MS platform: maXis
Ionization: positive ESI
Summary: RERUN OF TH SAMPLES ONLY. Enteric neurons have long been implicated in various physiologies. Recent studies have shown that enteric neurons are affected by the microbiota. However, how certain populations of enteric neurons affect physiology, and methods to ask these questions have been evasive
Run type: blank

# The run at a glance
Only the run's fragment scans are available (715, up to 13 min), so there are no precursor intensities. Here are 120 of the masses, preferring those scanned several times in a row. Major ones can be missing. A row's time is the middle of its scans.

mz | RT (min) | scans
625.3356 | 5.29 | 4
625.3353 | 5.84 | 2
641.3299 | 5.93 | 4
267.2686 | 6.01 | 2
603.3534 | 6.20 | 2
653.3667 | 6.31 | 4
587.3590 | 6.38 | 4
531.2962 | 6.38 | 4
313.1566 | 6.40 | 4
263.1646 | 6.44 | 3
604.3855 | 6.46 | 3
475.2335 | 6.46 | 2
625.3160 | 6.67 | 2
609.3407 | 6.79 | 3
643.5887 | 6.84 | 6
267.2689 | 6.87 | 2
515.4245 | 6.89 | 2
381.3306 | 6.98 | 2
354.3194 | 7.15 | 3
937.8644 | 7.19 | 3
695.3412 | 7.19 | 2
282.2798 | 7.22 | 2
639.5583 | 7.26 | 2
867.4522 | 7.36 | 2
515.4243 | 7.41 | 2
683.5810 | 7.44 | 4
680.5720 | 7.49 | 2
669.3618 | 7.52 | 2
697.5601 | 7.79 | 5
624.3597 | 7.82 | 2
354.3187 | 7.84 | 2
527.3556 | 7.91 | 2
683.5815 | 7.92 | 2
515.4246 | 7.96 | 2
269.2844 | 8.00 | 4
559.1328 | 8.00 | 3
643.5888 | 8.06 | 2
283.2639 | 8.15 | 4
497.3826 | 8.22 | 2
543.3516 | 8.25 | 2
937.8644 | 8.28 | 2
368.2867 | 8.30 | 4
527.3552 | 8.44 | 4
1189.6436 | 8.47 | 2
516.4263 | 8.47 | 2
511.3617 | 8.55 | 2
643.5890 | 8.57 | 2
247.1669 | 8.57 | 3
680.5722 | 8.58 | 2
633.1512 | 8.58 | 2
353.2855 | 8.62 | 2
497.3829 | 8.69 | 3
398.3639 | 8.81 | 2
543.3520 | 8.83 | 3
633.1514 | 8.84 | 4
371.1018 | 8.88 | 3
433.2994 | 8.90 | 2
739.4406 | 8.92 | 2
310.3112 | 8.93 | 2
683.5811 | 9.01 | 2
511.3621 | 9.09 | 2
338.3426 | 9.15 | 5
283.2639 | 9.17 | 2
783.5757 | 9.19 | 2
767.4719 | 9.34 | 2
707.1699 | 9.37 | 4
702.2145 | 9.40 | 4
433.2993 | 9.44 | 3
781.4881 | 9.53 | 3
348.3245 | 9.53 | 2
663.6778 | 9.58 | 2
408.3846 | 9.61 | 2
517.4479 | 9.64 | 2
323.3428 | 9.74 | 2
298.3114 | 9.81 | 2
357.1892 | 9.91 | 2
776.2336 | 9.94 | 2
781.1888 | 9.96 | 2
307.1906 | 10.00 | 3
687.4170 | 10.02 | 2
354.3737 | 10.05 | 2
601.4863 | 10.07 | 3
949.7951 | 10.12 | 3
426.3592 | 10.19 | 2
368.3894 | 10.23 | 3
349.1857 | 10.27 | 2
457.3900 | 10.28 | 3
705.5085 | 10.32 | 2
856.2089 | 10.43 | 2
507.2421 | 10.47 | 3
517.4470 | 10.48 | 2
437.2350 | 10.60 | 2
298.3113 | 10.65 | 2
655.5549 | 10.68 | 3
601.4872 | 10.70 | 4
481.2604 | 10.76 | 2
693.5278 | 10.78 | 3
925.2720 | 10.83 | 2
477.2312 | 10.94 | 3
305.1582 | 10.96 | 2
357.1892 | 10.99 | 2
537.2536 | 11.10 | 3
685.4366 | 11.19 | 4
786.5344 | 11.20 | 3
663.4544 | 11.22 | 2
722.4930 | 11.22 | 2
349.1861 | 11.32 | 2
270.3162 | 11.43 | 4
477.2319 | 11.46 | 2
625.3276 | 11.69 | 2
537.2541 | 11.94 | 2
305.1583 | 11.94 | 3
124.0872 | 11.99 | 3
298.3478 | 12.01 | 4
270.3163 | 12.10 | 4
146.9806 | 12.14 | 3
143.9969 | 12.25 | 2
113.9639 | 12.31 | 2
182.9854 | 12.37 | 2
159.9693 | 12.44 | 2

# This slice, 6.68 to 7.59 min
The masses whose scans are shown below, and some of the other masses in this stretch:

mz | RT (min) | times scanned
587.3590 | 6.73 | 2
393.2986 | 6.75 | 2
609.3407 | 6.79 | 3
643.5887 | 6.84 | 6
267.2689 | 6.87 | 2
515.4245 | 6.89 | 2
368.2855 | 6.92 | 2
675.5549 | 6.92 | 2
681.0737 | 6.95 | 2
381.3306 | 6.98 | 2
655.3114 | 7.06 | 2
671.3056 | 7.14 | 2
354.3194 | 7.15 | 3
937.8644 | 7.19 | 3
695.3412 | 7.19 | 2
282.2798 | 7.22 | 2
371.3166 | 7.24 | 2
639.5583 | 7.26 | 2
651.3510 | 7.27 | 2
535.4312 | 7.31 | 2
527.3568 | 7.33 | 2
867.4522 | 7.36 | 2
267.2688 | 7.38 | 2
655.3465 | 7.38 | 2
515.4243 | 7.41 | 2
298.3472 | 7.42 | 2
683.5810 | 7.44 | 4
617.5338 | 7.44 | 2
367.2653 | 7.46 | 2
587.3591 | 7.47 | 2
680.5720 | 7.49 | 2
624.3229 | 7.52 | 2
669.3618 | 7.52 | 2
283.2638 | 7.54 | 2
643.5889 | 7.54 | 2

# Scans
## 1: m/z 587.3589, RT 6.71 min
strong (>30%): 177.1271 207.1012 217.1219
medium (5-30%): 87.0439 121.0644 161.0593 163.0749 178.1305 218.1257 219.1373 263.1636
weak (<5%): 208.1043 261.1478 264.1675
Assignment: [M+H]+ of C34H50O8; probably Cc1cc(CCC(=O)OCCOCCOCCOC(=O)CCc2cc(C)c(O)c(C(C)(C)C)c2)cc(C(C)(C)C)c1O or a near isomer. Class: Benzene and substituted derivatives.
Possible structures for C34H50O8 [M+H]+ (probability): Cc1cc(CCC(=O)OCCOCCOCCOC(=O)CCc2cc(C)c(O)c(C(C)(C)C)c2)cc(C(C)(C)C)c1O 0.40; CCC(C)c1cc(CCC(=O)OCCOCCOCCOC(=O)CCc2cc(C)c(O)c(C(C)CC)c2)cc(C)c1O 0.04; Cc1cc(O)c(C(C)(C)C)cc1CCC(=O)OCCOCCOCCOC(=O)CCc1cc(C)c(O)c(C(C)(C)C)c1 0.04; Cc1cc(CCC(=O)OCCOCCOCCOC(=O)CCc2cc(C)c(O)cc2C(C)(C)C)c(C(C)(C)C)cc1O 0.04; Cc1c(CCC(=O)OCCOCCOCCOC(=O)CCc2ccc(O)c(C(C)(C)C)c2C)ccc(O)c1C(C)(C)C 0.03; not listed 0.45
Peak assignments: 263.1636 C16H23O3+; 219.1373 C14H19O2+; 217.1219 C14H17O2+; 207.1012 C12H15O3+; 177.1271 C12H17O+; 163.0749 C10H11O2+; 161.0593 C10H9O2+; 121.0644 C8H9O+; 87.0439 C4H7O2+

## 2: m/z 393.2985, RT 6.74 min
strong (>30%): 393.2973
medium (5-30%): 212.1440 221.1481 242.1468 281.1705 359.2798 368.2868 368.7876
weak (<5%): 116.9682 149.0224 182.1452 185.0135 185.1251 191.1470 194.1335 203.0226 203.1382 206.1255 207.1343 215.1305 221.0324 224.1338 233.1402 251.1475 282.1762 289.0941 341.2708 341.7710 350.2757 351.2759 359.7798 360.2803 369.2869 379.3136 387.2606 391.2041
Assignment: Ion formula C22H42NaO4+; adduct and structure open. This ion alone may not settle the call.

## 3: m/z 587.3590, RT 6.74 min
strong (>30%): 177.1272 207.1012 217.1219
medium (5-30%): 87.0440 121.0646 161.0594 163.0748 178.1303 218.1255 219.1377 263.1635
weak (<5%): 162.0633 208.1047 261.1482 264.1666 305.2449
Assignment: [M+H]+ of C34H50O8; probably Cc1cc(CCC(=O)OCCOCCOCCOC(=O)CCc2cc(C)c(O)c(C(C)(C)C)c2)cc(C(C)(C)C)c1O or a near isomer. Class: Benzene and substituted derivatives.
Possible structures for C34H50O8 [M+H]+ (probability): Cc1cc(CCC(=O)OCCOCCOCCOC(=O)CCc2cc(C)c(O)c(C(C)(C)C)c2)cc(C(C)(C)C)c1O 0.40; CCC(C)c1cc(CCC(=O)OCCOCCOCCOC(=O)CCc2cc(C)c(O)c(C(C)CC)c2)cc(C)c1O 0.04; Cc1cc(O)c(C(C)(C)C)cc1CCC(=O)OCCOCCOCCOC(=O)CCc1cc(C)c(O)c(C(C)(C)C)c1 0.04; Cc1cc(CCC(=O)OCCOCCOCCOC(=O)CCc2cc(C)c(O)cc2C(C)(C)C)c(C(C)(C)C)cc1O 0.04; Cc1c(CCC(=O)OCCOCCOCCOC(=O)CCc2ccc(O)c(C(C)(C)C)c2C)ccc(O)c1C(C)(C)C 0.03; not listed 0.45
Peak assignments: 263.1635 C16H23O3+; 219.1377 C14H19O2+; 217.1219 C14H17O2+; 207.1012 C12H15O3+; 177.1272 C12H17O+; 163.0748 C10H11O2+; 161.0594 C10H9O2+; 121.0646 C8H9O+; 87.0440 C4H7O2+

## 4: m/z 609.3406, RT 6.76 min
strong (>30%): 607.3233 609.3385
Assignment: Appears at about the same time as scan 1, and together they fit one molecule, C34H50O8, as [M+H]+ there and [M+Na]+ here. The ion is then C34H50NaO8+.

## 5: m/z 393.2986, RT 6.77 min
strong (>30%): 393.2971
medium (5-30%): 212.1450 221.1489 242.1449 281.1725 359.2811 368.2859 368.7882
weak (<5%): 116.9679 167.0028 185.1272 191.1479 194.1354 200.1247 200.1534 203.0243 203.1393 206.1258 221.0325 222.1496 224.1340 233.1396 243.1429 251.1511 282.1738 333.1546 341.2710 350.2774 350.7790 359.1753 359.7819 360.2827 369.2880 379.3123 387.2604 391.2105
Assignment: Ion formula C22H42NaO4+; adduct and structure open. This ion alone may not settle the call.
Peak assignments: 393.2971 C22H42NaO4+ (precursor); 341.2710 C20H37O4+ (C2H5Na lost); 281.1725 C14H26NaO4+ (C8H16 lost); 221.1489 C12H22NaO2+ (C10H20O2 lost); 203.1393 C12H20NaO+ (C10H22O3 lost)

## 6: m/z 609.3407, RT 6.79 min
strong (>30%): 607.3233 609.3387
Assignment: Appears at about the same time as scan 1, and the two masses fit one molecule, C34H50O8, as [M+H]+ there and [M+Na]+ here. That would make the ion C34H50NaO8+.

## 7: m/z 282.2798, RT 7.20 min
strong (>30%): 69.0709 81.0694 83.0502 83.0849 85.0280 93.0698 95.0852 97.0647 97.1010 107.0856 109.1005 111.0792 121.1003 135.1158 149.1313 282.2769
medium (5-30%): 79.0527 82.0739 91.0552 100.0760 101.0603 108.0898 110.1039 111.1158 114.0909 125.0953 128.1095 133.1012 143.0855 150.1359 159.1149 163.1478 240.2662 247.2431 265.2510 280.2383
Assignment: Ion formula C18H36NO+; adduct and structure open.
Peak assignments: 282.2769 C18H36NO+ (precursor); 265.2510 C18H33O+ (NH3 lost); 247.2431 C18H31+ (H2O + NH3 lost); 240.2662 C16H34N+ (C2H2O lost); 149.1313 C11H17+; 135.1158 C10H15+; 133.1012 C10H13+; 125.0953 C8H13O+ (C10H23N lost); 121.1003 C9H13+; 114.0909 C6H12NO+ (C12H24 lost); 111.1158 C8H15+ (C10H21NO lost); 111.0792 C7H11O+ (C11H25N lost); 109.1005 C8H13+ (C10H23NO lost); 107.0856 C8H11+; 100.0760 C5H10NO+ (C13H26 lost); 97.1010 C7H13+ (C11H23NO lost); 97.0647 C6H9O+ (C12H27N lost); 95.0852 C7H11+ (C11H25NO lost); 93.0698 C7H9+; 91.0552 C7H7+; 83.0849 C6H11+ (C12H25NO lost); 83.0502 C5H7O+ (C13H29N lost); 81.0694 C6H9+; 79.0527 C6H7+; 69.0709 C5H9+

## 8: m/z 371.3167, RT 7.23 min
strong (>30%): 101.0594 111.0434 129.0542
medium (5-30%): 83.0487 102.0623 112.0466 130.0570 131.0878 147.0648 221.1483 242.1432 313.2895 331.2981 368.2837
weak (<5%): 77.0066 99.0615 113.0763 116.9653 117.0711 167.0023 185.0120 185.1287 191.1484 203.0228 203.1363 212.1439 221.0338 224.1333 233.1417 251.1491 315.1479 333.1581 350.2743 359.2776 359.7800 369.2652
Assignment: Tentatively Dioctyl adipate, CCCCCCCCOC(=O)CCCCC(=O)OCCCCCCCC or a related isomer (C22H42O4, [M+H]+). Class: Fatty Acyls.
Peak assignments: 147.0648 C6H11O4+; 129.0542 C6H9O3+; 111.0434 C6H7O2+; 101.0594 C5H9O2+; 83.0487 C5H7O+

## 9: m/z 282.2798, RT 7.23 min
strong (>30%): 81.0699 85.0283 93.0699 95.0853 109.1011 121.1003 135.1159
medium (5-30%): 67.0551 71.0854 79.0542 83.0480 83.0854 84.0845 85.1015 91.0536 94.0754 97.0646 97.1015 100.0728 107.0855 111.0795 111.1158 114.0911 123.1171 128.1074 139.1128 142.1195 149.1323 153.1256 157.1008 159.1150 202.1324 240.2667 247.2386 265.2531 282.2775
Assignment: Ion formula C18H36NO+; adduct and structure open.
Peak assignments: 282.2775 C18H36NO+ (precursor); 265.2531 C18H33O+ (NH3 lost); 247.2386 C18H31+ (H2O + NH3 lost); 240.2667 C16H34N+ (C2H2O lost); 153.1256 C10H17O+ (C8H19N lost); 149.1323 C11H17+; 139.1128 C9H15O+ (C9H21N lost); 135.1159 C10H15+; 128.1074 C7H14NO+ (C11H22 lost); 123.1171 C9H15+ (C9H21NO lost); 121.1003 C9H13+; 114.0911 C6H12NO+ (C12H24 lost); 111.1158 C8H15+ (C10H21NO lost); 111.0795 C7H11O+ (C11H25N lost); 109.1011 C8H13+ (C10H23NO lost); 107.0855 C8H11+; 97.1015 C7H13+ (C11H23NO lost); 97.0646 C6H9O+ (C12H27N lost); 95.0853 C7H11+ (C11H25NO lost); 93.0699 C7H9+; 91.0536 C7H7+; 85.1015 C6H13+ (C12H23NO lost); 83.0854 C6H11+ (C12H25NO lost); 83.0480 C5H7O+ (C13H29N lost); 81.0699 C6H9+; 79.0542 C6H7+; 71.0854 C5H11+; 67.0551 C5H7+

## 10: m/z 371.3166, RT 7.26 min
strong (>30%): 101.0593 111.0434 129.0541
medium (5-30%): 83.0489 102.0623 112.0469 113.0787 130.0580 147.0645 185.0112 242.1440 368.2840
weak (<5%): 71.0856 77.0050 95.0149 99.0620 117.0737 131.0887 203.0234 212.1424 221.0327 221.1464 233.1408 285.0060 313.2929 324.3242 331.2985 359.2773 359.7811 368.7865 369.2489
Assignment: Tentatively Dioctyl adipate, CCCCCCCCOC(=O)CCCCC(=O)OCCCCCCCC or a related isomer (C22H42O4, [M+H]+).
Peak assignments: 147.0645 C6H11O4+; 129.0541 C6H9O3+; 111.0434 C6H7O2+; 101.0593 C5H9O2+; 83.0489 C5H7O+

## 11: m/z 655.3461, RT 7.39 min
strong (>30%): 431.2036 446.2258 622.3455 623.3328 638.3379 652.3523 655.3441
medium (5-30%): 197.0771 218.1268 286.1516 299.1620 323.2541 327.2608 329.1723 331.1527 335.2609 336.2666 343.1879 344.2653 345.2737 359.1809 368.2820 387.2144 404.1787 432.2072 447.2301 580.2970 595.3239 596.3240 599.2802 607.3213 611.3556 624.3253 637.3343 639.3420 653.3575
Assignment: Best ion formula, uncertain: C35H52NaO10+. This ion alone may not settle the call.
Peak assignments: 655.3441 C35H52NaO10+ (precursor); 637.3343 C35H50NaO9+ (H2O lost); 611.3556 C34H52NaO8+ (CO2 lost); 607.3213 C34H48NaO8+ (CH4O2 lost); 599.2802 C31H44NaO10+ (C4H8 lost); 327.2608 C21H36NaO+; 197.0771 C8H14NaO4+

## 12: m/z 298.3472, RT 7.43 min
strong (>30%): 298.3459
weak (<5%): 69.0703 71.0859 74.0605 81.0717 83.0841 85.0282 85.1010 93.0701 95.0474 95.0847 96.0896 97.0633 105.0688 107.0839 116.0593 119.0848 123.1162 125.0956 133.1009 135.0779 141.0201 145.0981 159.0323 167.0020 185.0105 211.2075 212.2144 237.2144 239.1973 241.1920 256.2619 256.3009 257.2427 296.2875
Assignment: Best ion formula, uncertain: C20H44N+.

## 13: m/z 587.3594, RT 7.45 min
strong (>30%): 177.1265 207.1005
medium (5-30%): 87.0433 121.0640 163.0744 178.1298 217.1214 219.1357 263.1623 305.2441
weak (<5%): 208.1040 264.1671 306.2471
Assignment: Likely Cc1cc(CCC(=O)OCCOCCOCCOC(=O)CCc2cc(C)c(O)c(C(C)(C)C)c2)cc(C(C)(C)C)c1O (C34H50O8, [M+H]+). Class: Benzene and substituted derivatives.
Possible structures for C34H50O8 [M+H]+ (probability): Cc1cc(CCC(=O)OCCOCCOCCOC(=O)CCc2cc(C)c(O)c(C(C)(C)C)c2)cc(C(C)(C)C)c1O 0.74; not listed 0.26
Peak assignments: 305.2441 C20H33O2+; 263.1623 C16H23O3+ from *CCOC(=O)CCc1cc(C)c(O)c(C(C)(C)C)c1; 219.1357 C14H19O2+ from *C(=O)CCc1cc(C)c(O)c(C(C)(C)C)c1; 217.1214 C14H17O2+; 207.1005 C12H15O3+; 177.1265 C12H17O+ from *Cc1cc(C)c(O)c(C(C)(C)C)c1; 163.0744 C10H11O2+; 121.0640 C8H9O+; 87.0433 C4H7O2+

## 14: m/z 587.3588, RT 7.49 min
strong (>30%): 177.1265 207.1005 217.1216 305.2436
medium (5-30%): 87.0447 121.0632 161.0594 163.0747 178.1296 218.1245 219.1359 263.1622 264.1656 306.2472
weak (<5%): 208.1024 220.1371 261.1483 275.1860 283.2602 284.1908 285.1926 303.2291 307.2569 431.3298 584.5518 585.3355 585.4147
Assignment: [M+H]+ of C34H50O8; probably Cc1cc(CCC(=O)OCCOCCOCCOC(=O)CCc2cc(C)c(O)c(C(C)(C)C)c2)cc(C(C)(C)C)c1O or a near isomer. Class: Benzene and substituted derivatives.
Possible structures for C34H50O8 [M+H]+ (probability): Cc1cc(CCC(=O)OCCOCCOCCOC(=O)CCc2cc(C)c(O)c(C(C)(C)C)c2)cc(C(C)(C)C)c1O 0.29; CCC(C)c1cc(CCC(=O)OCCOCCOCCOC(=O)CCc2cc(C)c(O)c(C(C)CC)c2)cc(C)c1O 0.04; Cc1cc(O)c(C(C)(C)C)cc1CCC(=O)OCCOCCOCCOC(=O)CCc1cc(C)c(O)c(C(C)(C)C)c1 0.04; Cc1cc(CCC(=O)OCCOCCOCCOC(=O)CCc2cc(C)c(O)cc2C(C)(C)C)c(C(C)(C)C)cc1O 0.04; Cc1c(CCC(=O)OCCOCCOCCOC(=O)CCc2ccc(O)c(C(C)(C)C)c2C)ccc(O)c1C(C)(C)C 0.03; not listed 0.56
Peak assignments: 305.2436 C20H33O2+; 263.1622 C16H23O3+; 219.1359 C14H19O2+; 217.1216 C14H17O2+; 207.1005 C12H15O3+; 177.1265 C12H17O+; 163.0747 C10H11O2+; 161.0594 C10H9O2+; 121.0632 C8H9O+; 87.0447 C4H7O2+

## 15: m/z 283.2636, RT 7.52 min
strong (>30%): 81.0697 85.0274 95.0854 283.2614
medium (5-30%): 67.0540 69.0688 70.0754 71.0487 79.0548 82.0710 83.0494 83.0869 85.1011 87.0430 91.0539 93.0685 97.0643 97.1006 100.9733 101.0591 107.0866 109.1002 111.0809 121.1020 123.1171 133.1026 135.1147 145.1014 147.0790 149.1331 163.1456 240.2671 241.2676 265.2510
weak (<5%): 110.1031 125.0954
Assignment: Ion C18H35O2+, likely [M+H]+ of C18H34O2; structure open. This scan alone may not settle the call.
Possible structures for C18H34O2 [M+H]+ (probability): octadecane-2,4-dione, CCCCCCCCCCCCCCC(=O)CC(C)=O 0.38; 6,10,14-trimethylpentadecane-2,4-dione, CC(=O)CC(=O)CC(C)CCCC(C)CCCC(C)C 0.06; 6,10,13-trimethylpentadecane-2,4-dione, CCC(C)CCC(C)CCCC(C)CC(=O)CC(C)=O 0.03; not listed 0.53
Peak assignments: 283.2614 C18H35O2+ (precursor); 265.2510 C18H33O+ (H2O lost); 149.1331 C11H17+; 135.1147 C10H15+; 125.0954 C8H13O+ (C10H22O lost); 123.1171 C9H15+ (C9H20O2 lost); 121.1020 C9H13+; 111.0809 C7H11O+ (C11H24O lost); 109.1002 C8H13+ (C10H22O2 lost); 107.0866 C8H11+; 101.0591 C5H9O2+ (C13H26 lost); 97.1006 C7H13+ (C11H22O2 lost); 97.0643 C6H9O+ (C12H26O lost); 95.0854 C7H11+ (C11H24O2 lost); 93.0685 C7H9+; 91.0539 C7H7+; 87.0430 C4H7O2+ (C14H28 lost); 85.1011 C6H13+ (C12H22O2 lost); 85.0274 C4H5O2+ (C14H30 lost); 83.0869 C6H11+; 83.0494 C5H7O+; 81.0697 C6H9+; 79.0548 C6H7+; 71.0487 C4H7O+; 69.0688 C5H9+; 67.0540 C5H7+

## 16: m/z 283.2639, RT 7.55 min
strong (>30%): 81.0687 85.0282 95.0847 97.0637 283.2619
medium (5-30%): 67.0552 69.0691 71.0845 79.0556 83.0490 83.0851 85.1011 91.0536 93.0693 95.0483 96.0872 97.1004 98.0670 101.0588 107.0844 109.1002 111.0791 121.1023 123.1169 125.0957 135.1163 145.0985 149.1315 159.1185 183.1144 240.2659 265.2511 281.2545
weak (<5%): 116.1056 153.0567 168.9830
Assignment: Ion C18H35O2+, likely [M+H]+ of C18H34O2; structure open.
Possible structures for C18H34O2 [M+H]+ (probability): octadecane-2,4-dione, CCCCCCCCCCCCCCC(=O)CC(C)=O 0.43; 6,10,14-trimethylpentadecane-2,4-dione, CC(=O)CC(=O)CC(C)CCCC(C)CCCC(C)C 0.06; 6,10,13-trimethylpentadecane-2,4-dione, CCC(C)CCC(C)CCCC(C)CC(=O)CC(C)=O 0.03; not listed 0.48
Peak assignments: 265.2511 C18H33O+ (H2O lost); 149.1315 C11H17+; 135.1163 C10H15+; 125.0957 C8H13O+ (C10H22O lost); 123.1169 C9H15+ (C9H20O2 lost); 121.1023 C9H13+; 111.0791 C7H11O+ (C11H24O lost); 109.1002 C8H13+ (C10H22O2 lost); 107.0844 C8H11+; 101.0588 C5H9O2+ (C13H26 lost); 97.1004 C7H13+ (C11H22O2 lost); 97.0637 C6H9O+ (C12H26O lost); 95.0847 C7H11+ (C11H24O2 lost); 95.0483 C6H7O+; 93.0693 C7H9+; 91.0536 C7H7+; 85.1011 C6H13+ (C12H22O2 lost); 85.0282 C4H5O2+ (C14H30 lost); 83.0851 C6H11+; 83.0490 C5H7O+; 81.0687 C6H9+; 79.0556 C6H7+; 71.0845 C5H11+; 69.0691 C5H9+; 67.0552 C5H7+

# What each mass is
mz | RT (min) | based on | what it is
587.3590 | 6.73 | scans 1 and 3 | likely Cc1cc(CCC(=O)OCCOCCOCCOC(=O)CCc2cc(C)c(O)c(C(C)(C)C)c2)cc(C(C)(C)C)c1O or an isomer, C34H50O8 [M+H]+, usually a lab contaminant
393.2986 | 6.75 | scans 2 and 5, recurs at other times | probably C22H42NaO4+ (perhaps background, or a peak's tail)
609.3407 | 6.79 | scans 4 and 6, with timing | probably [M+Na]+ of the molecule that gives 587.3590 (C34H50O8), usually a lab contaminant
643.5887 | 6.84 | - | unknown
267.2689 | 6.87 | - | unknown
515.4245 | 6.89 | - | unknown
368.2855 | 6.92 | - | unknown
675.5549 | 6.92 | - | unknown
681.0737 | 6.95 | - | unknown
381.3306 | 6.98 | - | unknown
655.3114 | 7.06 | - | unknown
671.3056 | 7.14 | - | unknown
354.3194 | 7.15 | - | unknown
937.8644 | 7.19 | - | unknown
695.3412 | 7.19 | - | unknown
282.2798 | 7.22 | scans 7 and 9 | C18H36NO+
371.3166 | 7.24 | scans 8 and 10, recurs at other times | tentatively Dioctyl adipate or an isomer, C22H42O4 [M+H]+, usually a lab contaminant (perhaps background, or a peak's tail)
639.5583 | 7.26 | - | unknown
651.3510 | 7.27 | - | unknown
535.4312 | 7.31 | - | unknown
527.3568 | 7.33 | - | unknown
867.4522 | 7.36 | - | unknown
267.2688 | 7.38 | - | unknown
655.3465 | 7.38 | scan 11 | tentatively C35H52NaO10+
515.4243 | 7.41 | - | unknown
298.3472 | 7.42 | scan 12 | tentatively C20H44N+
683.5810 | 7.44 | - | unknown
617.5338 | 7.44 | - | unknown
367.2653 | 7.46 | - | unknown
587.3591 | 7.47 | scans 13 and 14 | likely Cc1cc(CCC(=O)OCCOCCOCCOC(=O)CCc2cc(C)c(O)c(C(C)(C)C)c2)cc(C(C)(C)C)c1O, C34H50O8 [M+H]+, usually a lab contaminant
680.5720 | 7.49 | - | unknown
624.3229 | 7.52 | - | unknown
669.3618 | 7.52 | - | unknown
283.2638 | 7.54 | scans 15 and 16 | probably C18H34O2 [M+H]+
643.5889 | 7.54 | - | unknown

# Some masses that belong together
- At 6.73 min, 2 masses probably come from one molecule, likely Cc1cc(CCC(=O)OCCOCCOCCOC(=O)CCc2cc(C)c(O)c(C(C)(C)C)c2)cc(C(C)(C)C)c1O or an isomer (C34H50O8), usually a lab contaminant: 587.3590 [M+H]+ and 609.3407 [M+Na]+.